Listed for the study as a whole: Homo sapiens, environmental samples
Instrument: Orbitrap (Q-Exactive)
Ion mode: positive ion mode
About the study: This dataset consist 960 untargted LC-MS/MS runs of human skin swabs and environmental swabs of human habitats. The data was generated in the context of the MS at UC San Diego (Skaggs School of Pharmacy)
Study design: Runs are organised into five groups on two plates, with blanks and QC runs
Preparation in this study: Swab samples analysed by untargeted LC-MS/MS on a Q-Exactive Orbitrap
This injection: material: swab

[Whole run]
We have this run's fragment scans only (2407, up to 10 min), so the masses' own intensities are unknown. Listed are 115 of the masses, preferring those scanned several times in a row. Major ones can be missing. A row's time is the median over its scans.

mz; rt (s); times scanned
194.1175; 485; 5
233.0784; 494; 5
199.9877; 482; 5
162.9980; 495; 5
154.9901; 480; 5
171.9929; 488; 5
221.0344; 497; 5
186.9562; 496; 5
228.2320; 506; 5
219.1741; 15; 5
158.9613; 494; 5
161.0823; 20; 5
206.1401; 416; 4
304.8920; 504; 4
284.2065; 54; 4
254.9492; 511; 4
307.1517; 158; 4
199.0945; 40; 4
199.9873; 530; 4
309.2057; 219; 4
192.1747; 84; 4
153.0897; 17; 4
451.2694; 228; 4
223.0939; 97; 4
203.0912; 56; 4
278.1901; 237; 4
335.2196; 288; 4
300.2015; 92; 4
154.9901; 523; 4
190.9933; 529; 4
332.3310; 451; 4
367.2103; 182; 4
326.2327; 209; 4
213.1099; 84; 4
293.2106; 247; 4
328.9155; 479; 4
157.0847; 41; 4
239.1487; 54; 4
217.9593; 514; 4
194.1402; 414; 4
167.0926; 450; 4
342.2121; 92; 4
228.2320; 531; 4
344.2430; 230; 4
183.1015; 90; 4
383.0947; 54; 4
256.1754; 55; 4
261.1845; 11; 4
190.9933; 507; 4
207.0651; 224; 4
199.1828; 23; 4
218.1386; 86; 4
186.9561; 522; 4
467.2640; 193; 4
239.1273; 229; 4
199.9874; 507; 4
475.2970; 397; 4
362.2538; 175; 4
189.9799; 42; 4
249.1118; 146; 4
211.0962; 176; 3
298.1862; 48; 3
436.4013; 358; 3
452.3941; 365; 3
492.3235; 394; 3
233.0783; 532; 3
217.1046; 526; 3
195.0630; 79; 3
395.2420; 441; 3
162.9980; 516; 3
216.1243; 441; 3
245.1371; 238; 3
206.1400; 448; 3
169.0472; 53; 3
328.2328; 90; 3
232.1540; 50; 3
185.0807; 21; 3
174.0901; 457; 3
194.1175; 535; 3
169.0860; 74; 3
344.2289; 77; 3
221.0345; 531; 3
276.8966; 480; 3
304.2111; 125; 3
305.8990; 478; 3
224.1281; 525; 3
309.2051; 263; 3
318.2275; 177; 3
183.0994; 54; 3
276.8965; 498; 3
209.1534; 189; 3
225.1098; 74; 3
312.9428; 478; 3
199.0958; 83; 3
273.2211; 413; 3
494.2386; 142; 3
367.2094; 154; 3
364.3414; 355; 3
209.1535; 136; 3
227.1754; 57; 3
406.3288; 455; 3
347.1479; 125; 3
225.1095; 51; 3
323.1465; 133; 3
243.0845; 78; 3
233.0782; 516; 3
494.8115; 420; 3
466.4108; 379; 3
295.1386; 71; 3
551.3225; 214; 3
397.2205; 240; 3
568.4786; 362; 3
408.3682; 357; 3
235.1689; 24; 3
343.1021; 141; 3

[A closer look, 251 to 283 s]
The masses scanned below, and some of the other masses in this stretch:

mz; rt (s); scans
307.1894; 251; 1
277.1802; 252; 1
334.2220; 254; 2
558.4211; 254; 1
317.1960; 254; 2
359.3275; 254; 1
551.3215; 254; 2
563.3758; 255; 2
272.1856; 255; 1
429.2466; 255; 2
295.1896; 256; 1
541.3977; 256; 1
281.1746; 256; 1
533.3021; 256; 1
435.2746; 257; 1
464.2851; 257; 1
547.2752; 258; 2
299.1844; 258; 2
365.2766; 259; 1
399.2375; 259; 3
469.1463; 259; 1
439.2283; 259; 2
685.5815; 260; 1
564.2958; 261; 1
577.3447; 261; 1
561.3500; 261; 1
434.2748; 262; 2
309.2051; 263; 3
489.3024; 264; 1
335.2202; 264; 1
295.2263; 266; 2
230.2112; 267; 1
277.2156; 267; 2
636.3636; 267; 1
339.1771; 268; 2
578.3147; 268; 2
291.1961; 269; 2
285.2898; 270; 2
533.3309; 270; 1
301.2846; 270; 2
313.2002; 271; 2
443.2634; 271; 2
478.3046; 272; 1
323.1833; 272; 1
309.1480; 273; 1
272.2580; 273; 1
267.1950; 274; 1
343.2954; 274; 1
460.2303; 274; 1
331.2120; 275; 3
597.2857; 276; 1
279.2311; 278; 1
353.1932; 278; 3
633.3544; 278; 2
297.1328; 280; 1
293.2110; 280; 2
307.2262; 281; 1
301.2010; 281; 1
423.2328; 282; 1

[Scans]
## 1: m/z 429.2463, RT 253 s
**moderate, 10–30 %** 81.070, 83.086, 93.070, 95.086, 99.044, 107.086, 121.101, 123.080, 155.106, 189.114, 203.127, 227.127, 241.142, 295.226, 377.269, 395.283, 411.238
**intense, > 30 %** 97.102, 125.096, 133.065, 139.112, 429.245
Ranked ion formulas (unconfirmed): C22H37O8+ 0.61. If C22H37O8+: peaks explained: 411.238 C22H35O7+, 295.226 C18H31O3+, 227.127 C12H19O4+, 203.127 C10H19O4+, 155.106 C9H15O2+, 139.112 C9H15O+, 133.065 C9H9O+, 121.101 C9H13+, 107.086 C8H11+, 99.044 C5H7O2+, 97.102 C7H13+, 95.086 C7H11+, 93.070 C7H9+, 83.086 C6H11+, 81.070 C6H9+.

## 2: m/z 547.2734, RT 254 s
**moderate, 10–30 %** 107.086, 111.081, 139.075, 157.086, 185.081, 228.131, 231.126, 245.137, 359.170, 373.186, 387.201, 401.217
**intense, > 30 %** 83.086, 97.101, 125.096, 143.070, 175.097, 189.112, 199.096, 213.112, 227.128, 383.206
Ion formula probably C26H43O12+. This ion alone may not settle the call. Confidence 0.71.
Peaks:
- 401.217: C20H33O8+
- 387.201: C19H31O8+
- 383.206: C20H31O7+
- 373.186: C18H29O8+
- 359.170: C17H27O8+
- 245.137: C12H21O5+
- 227.128: C12H19O4+
- 213.112: C11H17O4+
- 199.096: C10H15O4+
- 189.112: C9H17O4+
- 185.081: C9H13O4+
- 175.097: C8H15O4+
- 157.086: C8H13O3+
- 143.070: C7H11O3+
- 139.075: C8H11O2+
- 111.081: C7H11O+
- 107.086: C8H11+
- 97.101: C7H13+
- 83.086: C6H11+

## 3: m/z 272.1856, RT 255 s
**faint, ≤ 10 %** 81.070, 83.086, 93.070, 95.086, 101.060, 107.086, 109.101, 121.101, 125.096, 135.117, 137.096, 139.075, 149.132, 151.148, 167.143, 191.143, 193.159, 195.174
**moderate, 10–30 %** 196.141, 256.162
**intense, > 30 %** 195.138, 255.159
The ion is C14H26NO4+. Confidence 1.00.
Peaks:
- 255.159: C14H23O4+ (loss of NH3)
- 195.138: C12H19O2+ (loss of C2H7NO2)
- 151.148: C11H19+
- 149.132: C11H17+
- 139.075: C8H11O2+
- 109.101: C8H13+
- 95.086: C7H11+
- 81.070: C6H9+

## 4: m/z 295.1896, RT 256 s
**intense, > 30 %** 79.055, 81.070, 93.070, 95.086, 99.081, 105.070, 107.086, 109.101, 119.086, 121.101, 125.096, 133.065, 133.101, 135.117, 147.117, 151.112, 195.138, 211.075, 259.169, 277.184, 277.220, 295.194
Neutral losses: 2 H2O to 259.169. Fragments with one fitting formula: 147.117 C11H15+, 135.117 C10H15+, 133.101 C10H13+, 121.101 C9H13+, 119.086 C9H11+, 109.101 C8H13+, 107.086 C8H11+, 105.070 C8H9+, 99.081 C6H11O+, 95.086 C7H11+, 93.070 C7H9+, 81.070 C6H9+, 79.055 C6H7+.

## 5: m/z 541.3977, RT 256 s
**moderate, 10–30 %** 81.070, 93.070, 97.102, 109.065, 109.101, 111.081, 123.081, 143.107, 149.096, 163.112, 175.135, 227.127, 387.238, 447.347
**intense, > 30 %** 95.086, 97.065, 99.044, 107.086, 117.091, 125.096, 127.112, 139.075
Fragments with one fitting formula: 149.096 C10H13O+, 127.112 C8H15O+, 117.091 C6H13O2+, 111.081 C7H11O+, 109.101 C8H13+, 109.065 C7H9O+, 107.086 C8H11+, 99.044 C5H7O2+, 97.102 C7H13+, 97.065 C6H9O+, 95.086 C7H11+, 93.070 C7H9+, 81.070 C6H9+. Ranked ion formulas (unconfirmed): C33H53N2O4+ 0.19.

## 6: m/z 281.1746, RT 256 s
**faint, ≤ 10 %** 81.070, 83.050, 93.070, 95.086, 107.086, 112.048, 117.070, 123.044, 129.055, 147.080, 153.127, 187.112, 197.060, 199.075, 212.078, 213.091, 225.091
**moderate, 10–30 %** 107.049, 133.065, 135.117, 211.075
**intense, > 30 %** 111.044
Ion C16H25O4+, likely [M+H]+ of C16H24O4; structure open. Confidence 0.75.
Peaks:
- 187.112: C13H15O+
- 153.127: C10H17O+
- 147.080: C10H11O+
- 135.117: C10H15+
- 133.065: C9H9O+
- 129.055: C6H9O3+
- 123.044: C7H7O2+
- 117.070: C9H9+
- 111.044: C6H7O2+
- 107.086: C8H11+
- 107.049: C7H7O+
- 95.086: C7H11+
- 93.070: C7H9+
- 83.050: C5H7O+
- 81.070: C6H9+
Possible structures for C16H24O4 [M+H]+ (probability):
- CC1CCCC=CC2CC(O)CC2C(O)C=CC(=O)O1: 14%
- 10-(4-hydroxyphenoxy)decanoic acid, O=C(O)CCCCCCCCCOc1ccc(O)cc1: 4%
- none of these: 82%

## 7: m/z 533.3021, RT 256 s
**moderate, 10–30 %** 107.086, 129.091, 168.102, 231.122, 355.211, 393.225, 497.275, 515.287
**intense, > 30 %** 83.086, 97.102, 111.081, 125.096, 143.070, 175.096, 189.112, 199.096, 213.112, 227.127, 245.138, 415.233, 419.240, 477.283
Fragments with one fitting formula: 111.081 C7H11O+, 107.086 C8H11+, 97.102 C7H13+, 83.086 C6H11+.

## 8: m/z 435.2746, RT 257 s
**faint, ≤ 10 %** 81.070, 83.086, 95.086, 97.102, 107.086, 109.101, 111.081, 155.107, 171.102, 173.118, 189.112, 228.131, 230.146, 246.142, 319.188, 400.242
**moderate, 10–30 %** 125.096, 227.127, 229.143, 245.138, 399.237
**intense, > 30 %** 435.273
Ion formula probably C25H39O6+. The call may need more than this one scan. Confidence 0.61.
Peaks:
- 435.273: C25H39O6+ (precursor)
- 245.138: C12H21O5+
- 229.143: C12H21O4+
- 227.127: C12H19O4+
- 189.112: C9H17O4+
- 173.118: C9H17O3+
- 171.102: C9H15O3+
- 155.107: C9H15O2+
- 111.081: C7H11O+
- 109.101: C8H13+
- 107.086: C8H11+
- 97.102: C7H13+
- 95.086: C7H11+
- 83.086: C6H11+
- 81.070: C6H9+

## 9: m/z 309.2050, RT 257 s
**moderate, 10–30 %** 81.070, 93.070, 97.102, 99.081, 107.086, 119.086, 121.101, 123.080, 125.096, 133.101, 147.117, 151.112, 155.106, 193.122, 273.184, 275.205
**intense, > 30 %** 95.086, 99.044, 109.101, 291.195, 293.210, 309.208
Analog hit: FA 18:3;O2 | [M+H-H2O]+ | delta +15.9949 | +O. (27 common, 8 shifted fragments) Ion formula C18H29O4+. The formula is firmer than the structure.
Peaks:
- 309.208: C18H29O4+ (precursor)
- 291.195: C18H27O3+ (loss of H2O)
- 193.122: C12H17O2+
- 151.112: C10H15O+
- 147.117: C11H15+
- 133.101: C10H13+
- 121.101: C9H13+
- 119.086: C9H11+
- 109.101: C8H13+
- 107.086: C8H11+
- 99.081: C6H11O+
- 99.044: C5H7O2+
- 97.102: C7H13+
- 95.086: C7H11+
- 93.070: C7H9+
- 81.070: C6H9+

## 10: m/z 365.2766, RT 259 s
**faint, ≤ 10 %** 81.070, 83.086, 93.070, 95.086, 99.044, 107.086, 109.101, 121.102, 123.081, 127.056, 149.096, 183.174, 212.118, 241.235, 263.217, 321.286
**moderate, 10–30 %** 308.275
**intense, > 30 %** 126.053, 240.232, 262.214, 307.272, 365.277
[M+Na]+ of C19H38N2O3: Lauramidopropyl betaine, CCCCCCCCCCCC(=O)NCCC[N+](C)(C)CC(=O)[O-], or an isomer much like it. Confidence 0.91. Class: Carboxylic acids and derivatives.
Peaks:
- 365.277: C19H38N2NaO3+ (precursor)
- 307.272: C17H36N2NaO+ (loss of C2H2O2)
- 262.214: C15H29NNaO+
- 240.232: C15H30NO+
- 126.053: C4H9NNaO2+

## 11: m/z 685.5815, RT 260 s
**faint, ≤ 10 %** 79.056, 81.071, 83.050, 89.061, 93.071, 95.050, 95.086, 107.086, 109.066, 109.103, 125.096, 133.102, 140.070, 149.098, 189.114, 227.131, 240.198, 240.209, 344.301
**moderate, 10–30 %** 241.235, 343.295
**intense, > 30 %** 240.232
The ion is C38H77N4O6+. Confidence 0.97.
Peaks:
- 343.295: C19H39N2O3+
- 240.232: C15H30NO+

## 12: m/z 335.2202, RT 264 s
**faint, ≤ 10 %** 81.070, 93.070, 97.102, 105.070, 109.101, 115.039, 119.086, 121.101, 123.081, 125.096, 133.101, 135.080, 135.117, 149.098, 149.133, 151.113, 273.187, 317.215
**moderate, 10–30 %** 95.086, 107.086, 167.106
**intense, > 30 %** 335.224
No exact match. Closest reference: FA 18:3;O2 ([M+H-H2O]+ 293.2111), shifted by +42.0106 (+C2H2O). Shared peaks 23, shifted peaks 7. Ion formula C20H31O4+. The link is tentative.
Peaks:
- 335.224: C20H31O4+ (precursor)
- 167.106: C10H15O2+
- 135.117: C10H15+
- 135.080: C9H11O+
- 133.101: C10H13+
- 121.101: C9H13+
- 119.086: C9H11+
- 109.101: C8H13+
- 107.086: C8H11+
- 105.070: C8H9+
- 97.102: C7H13+
- 95.086: C7H11+
- 93.070: C7H9+
- 81.070: C6H9+

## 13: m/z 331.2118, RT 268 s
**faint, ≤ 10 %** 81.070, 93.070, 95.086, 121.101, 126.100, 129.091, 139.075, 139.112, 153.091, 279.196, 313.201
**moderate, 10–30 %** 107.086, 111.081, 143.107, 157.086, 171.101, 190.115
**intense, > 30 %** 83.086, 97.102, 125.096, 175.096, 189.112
Ion C17H31O6+, likely [M+H]+ of C17H30O6; structure open. Confidence 0.95.
Peaks:
- 313.201: C17H29O5+ (loss of H2O)
- 189.112: C9H17O4+
- 175.096: C8H15O4+
- 171.101: C9H15O3+
- 157.086: C8H13O3+
- 153.091: C9H13O2+
- 143.107: C8H15O2+
- 139.112: C9H15O+
- 139.075: C8H11O2+
- 129.091: C7H13O2+
- 121.101: C9H13+
- 111.081: C7H11O+
- 107.086: C8H11+
- 97.102: C7H13+
- 95.086: C7H11+
- 93.070: C7H9+
- 83.086: C6H11+
- 81.070: C6H9+

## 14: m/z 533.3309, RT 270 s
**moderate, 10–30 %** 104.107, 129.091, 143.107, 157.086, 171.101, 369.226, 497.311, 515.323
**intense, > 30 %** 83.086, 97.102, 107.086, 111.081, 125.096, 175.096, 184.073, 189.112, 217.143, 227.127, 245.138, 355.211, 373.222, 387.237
Ion C27H49O10+; neutral C27H48O10, RDBE 4; structure open.
Peaks:
- 515.323: C27H47O9+ (loss of H2O)
- 497.311: C27H45O8+ (loss of 2 H2O)
- 387.237: C20H35O7+
- 373.222: C19H33O7+
- 369.226: C20H33O6+
- 355.211: C19H31O6+
- 245.138: C12H21O5+
- 227.127: C12H19O4+
- 217.143: C11H21O4+
- 189.112: C9H17O4+
- 175.096: C8H15O4+
- 171.101: C9H15O3+
- 157.086: C8H13O3+
- 143.107: C8H15O2+
- 129.091: C7H13O2+
- 111.081: C7H11O+
- 107.086: C8H11+
- 97.102: C7H13+
- 83.086: C6H11+

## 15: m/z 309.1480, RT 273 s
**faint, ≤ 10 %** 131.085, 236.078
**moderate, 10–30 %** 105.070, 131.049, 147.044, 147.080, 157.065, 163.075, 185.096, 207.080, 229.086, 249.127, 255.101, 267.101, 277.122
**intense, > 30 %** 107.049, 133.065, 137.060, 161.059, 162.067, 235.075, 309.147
The ion is C20H21O3+. Confidence 0.98.
Peaks:
- 309.147: C20H21O3+ (precursor)
- 277.122: C19H17O2+ (loss of CH4O)
- 267.101: C17H15O3+ (loss of C3H6)
- 255.101: C16H15O3+ (loss of C4H6)
- 249.127: C18H17O+ (loss of C2H4O2)
- 235.075: C16H11O2+ (loss of C4H10O)
- 229.086: C14H13O3+ (loss of C6H8)
- 207.080: C15H11O+
- 185.096: C13H13O+
- 163.075: C10H11O2+
- 162.067: C10H10O2+•
- 161.059: C10H9O2+
- 157.065: C11H9O+
- 147.080: C10H11O+
- 147.044: C9H7O2+
- 137.060: C8H9O2+
- 133.065: C9H9O+
- 131.085: C10H11+
- 131.049: C9H7O+
- 107.049: C7H7O+
- 105.070: C8H9+

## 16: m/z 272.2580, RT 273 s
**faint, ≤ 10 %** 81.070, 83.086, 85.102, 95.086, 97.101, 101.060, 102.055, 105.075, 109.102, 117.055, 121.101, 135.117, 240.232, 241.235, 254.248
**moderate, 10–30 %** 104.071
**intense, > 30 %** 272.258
The ion is C16H34NO2+. Confidence 1.00.
Peaks:
- 272.258: C16H34NO2+ (precursor)
- 254.248: C16H32NO+ (loss of H2O)
- 240.232: C15H30NO+ (loss of CH4O)
- 104.071: C4H10NO2+
- 101.060: C5H9O2+
- 95.086: C7H11+
- 85.102: C6H13+
- 81.070: C6H9+

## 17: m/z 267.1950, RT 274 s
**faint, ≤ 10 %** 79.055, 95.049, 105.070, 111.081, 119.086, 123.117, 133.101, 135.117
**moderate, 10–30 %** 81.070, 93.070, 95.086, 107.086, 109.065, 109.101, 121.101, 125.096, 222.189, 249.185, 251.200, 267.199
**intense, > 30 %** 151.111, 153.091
The ion is C16H27O3+. Confidence 1.00.
Peaks:
- 267.199: C16H27O3+ (precursor)
- 249.185: C16H25O2+ (loss of H2O)
- 153.091: C9H13O2+
- 151.111: C10H15O+
- 135.117: C10H15+
- 133.101: C10H13+
- 123.117: C9H15+
- 121.101: C9H13+
- 119.086: C9H11+
- 111.081: C7H11O+
- 109.101: C8H13+
- 109.065: C7H9O+
- 107.086: C8H11+
- 105.070: C8H9+
- 95.086: C7H11+
- 95.049: C6H7O+
- 93.070: C7H9+
- 81.070: C6H9+
- 79.055: C6H7+

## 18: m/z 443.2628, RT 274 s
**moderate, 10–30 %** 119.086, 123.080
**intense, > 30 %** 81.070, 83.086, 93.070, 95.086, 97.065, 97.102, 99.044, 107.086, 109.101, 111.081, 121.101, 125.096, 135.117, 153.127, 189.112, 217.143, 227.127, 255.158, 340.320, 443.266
The ion is C23H39O8+. Confidence 0.99.
Peaks:
- 443.266: C23H39O8+ (precursor)
- 255.158: C14H23O4+
- 227.127: C12H19O4+
- 217.143: C11H21O4+
- 189.112: C9H17O4+
- 153.127: C10H17O+
- 135.117: C10H15+
- 121.101: C9H13+
- 119.086: C9H11+
- 111.081: C7H11O+
- 109.101: C8H13+
- 107.086: C8H11+
- 99.044: C5H7O2+
- 97.102: C7H13+
- 97.065: C6H9O+
- 95.086: C7H11+
- 93.070: C7H9+
- 83.086: C6H11+
- 81.070: C6H9+

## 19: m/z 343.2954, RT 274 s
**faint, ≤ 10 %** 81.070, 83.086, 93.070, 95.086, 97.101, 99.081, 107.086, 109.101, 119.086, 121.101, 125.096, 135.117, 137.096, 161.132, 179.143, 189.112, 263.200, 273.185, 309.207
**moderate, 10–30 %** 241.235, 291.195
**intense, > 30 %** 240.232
The ion is C19H39N2O3+. Confidence 1.00.
Peaks:
- 240.232: C15H30NO+
- 161.132: C12H17+
- 135.117: C10H15+
- 121.101: C9H13+
- 109.101: C8H13+
- 107.086: C8H11+
- 99.081: C6H11O+
- 97.101: C7H13+
- 95.086: C7H11+
- 93.070: C7H9+
- 83.086: C6H11+
- 81.070: C6H9+

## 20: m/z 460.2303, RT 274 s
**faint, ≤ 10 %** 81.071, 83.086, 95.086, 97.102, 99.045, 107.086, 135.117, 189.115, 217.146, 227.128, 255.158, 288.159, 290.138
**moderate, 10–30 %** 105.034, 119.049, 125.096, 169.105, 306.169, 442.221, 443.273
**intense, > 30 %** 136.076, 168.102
Neutral losses: H2O to 442.221. Fragments with one fitting formula: 135.117 C10H15+, 107.086 C8H11+, 97.102 C7H13+, 95.086 C7H11+, 83.086 C6H11+. Ranked ion formulas (unconfirmed): C25H34NO7+ 0.49; C23H35NNaO7+ 0.21.

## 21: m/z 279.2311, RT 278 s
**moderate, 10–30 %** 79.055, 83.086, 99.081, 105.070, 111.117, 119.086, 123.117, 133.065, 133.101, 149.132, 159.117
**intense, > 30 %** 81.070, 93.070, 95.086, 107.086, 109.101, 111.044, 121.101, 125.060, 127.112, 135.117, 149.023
Level 3: C18H30O2 | [M+H]+ | FA 18:3 or isomer. Class: fatty acid.
Peaks:
- 149.132: C11H17+
- 135.117: C10H15+
- 133.101: C10H13+
- 123.117: C9H15+
- 121.101: C9H13+
- 119.086: C9H11+
- 109.101: C8H13+
- 107.086: C8H11+
- 105.070: C8H9+
- 99.081: C6H11O+
- 95.086: C7H11+
- 93.070: C7H9+
- 83.086: C6H11+
- 81.070: C6H9+
- 79.055: C6H7+

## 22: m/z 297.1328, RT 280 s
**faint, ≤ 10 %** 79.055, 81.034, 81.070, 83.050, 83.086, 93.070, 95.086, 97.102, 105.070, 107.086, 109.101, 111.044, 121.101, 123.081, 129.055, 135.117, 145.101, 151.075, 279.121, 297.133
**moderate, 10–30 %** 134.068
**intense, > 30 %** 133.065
Ion C15H21O6+, likely [M+H]+ of C15H20O6; structure open. Confidence 0.92.
Peaks:
- 297.133: C15H21O6+ (precursor)
- 133.065: C9H9O+

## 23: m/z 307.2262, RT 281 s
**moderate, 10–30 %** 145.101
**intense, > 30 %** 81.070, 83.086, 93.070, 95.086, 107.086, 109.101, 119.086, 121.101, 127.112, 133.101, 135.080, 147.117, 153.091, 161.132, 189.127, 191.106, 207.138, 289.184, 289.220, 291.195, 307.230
Ion C19H31O3+, likely [M+H]+ of C19H30O3; structure open. Confidence 0.80.
Peaks:
- 307.230: C19H31O3+ (precursor)
- 291.195: C18H27O3+ (loss of CH4)
- 207.138: C13H19O2+
- 191.106: C12H15O2+
- 189.127: C13H17O+
- 161.132: C12H17+
- 153.091: C9H13O2+
- 147.117: C11H15+
- 145.101: C11H13+
- 135.080: C9H11O+
- 133.101: C10H13+
- 127.112: C8H15O+
- 121.101: C9H13+
- 119.086: C9H11+
- 109.101: C8H13+
- 107.086: C8H11+
- 95.086: C7H11+
- 93.070: C7H9+
- 83.086: C6H11+
- 81.070: C6H9+

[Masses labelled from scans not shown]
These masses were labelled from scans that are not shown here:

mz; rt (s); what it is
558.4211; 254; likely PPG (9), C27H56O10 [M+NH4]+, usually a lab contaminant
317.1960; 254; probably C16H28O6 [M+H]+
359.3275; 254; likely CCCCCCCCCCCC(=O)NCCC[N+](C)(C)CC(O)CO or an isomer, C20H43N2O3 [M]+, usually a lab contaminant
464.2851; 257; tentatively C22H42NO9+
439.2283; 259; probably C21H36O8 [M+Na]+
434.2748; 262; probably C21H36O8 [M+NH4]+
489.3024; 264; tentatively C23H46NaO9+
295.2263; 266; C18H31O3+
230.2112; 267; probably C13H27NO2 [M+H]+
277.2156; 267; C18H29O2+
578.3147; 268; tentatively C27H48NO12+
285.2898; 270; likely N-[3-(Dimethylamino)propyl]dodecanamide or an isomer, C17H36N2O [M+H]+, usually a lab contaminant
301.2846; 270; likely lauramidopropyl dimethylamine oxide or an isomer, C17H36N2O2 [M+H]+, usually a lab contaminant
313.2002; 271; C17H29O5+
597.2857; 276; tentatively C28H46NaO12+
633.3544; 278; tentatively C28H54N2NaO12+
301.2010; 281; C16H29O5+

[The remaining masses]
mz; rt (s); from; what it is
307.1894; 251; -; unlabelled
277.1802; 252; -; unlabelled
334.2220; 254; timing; probably [M+NH4]+ of the molecule that gives 317.1960 (C16H28O6)
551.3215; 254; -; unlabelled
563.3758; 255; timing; probably [M+Na]+ of the molecule that gives 558.4211 (likely PPG (9)), usually a lab contaminant
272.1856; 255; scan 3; C14H26NO4+
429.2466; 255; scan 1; unlabelled
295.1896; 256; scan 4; unlabelled
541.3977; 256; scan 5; unlabelled
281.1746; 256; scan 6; probably C16H24O4 [M+H]+
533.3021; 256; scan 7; unlabelled
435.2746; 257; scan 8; tentatively C25H39O6+
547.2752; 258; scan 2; tentatively C26H43O12+
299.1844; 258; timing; probably [M+H-H2O]+ of the molecule that gives 317.1960 (C16H28O6)
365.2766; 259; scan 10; Lauramidopropyl betaine or an isomer, C19H38N2O3 [M+Na]+, usually a lab contaminant
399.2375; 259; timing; probably [M+H-H2O]+ of the molecule that gives 434.2748 (C21H36O8)
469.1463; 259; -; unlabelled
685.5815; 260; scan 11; C38H77N4O6+
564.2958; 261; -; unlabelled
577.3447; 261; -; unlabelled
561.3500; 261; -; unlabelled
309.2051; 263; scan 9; C18H29O4+
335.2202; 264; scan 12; C20H31O4+
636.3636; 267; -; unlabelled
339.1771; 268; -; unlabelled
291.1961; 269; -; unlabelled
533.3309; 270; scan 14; C27H49O10+
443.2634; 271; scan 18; C23H39O8+
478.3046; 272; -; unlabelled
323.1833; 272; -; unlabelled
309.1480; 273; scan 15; C20H21O3+
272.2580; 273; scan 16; C16H34NO2+
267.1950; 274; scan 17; C16H27O3+
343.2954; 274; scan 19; C19H39N2O3+
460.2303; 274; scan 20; unlabelled
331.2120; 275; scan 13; probably C17H30O6 [M+H]+
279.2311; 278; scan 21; tentatively FA 18:3 or an isomer, C18H30O2 [M+H]+
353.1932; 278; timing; probably [M+Na]+ of the molecule that gives 331.2120 (C17H30O6)
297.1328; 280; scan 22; probably C15H20O6 [M+H]+
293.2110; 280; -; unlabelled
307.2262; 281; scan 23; probably C19H30O3 [M+H]+
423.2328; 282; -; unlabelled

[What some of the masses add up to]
- At 254 s, 2 masses probably come from one molecule, likely PPG (9) (C27H56O10), usually a lab contaminant: 558.4211 [M+NH4]+ and 563.3758 [M+Na]+.
- At 254 s, 3 masses probably come from one molecule, C16H28O6: 317.1960 [M+H]+, 334.2220 [M+NH4]+ and 299.1844 [M+H-H2O]+.
- At 262 s, 2 masses probably come from one molecule, C21H36O8: 434.2748 [M+NH4]+ and 399.2375 [M+H-H2O]+.
- At 275 s, 2 masses probably come from one molecule, C17H30O6: 331.2120 [M+H]+ and 353.1932 [M+Na]+.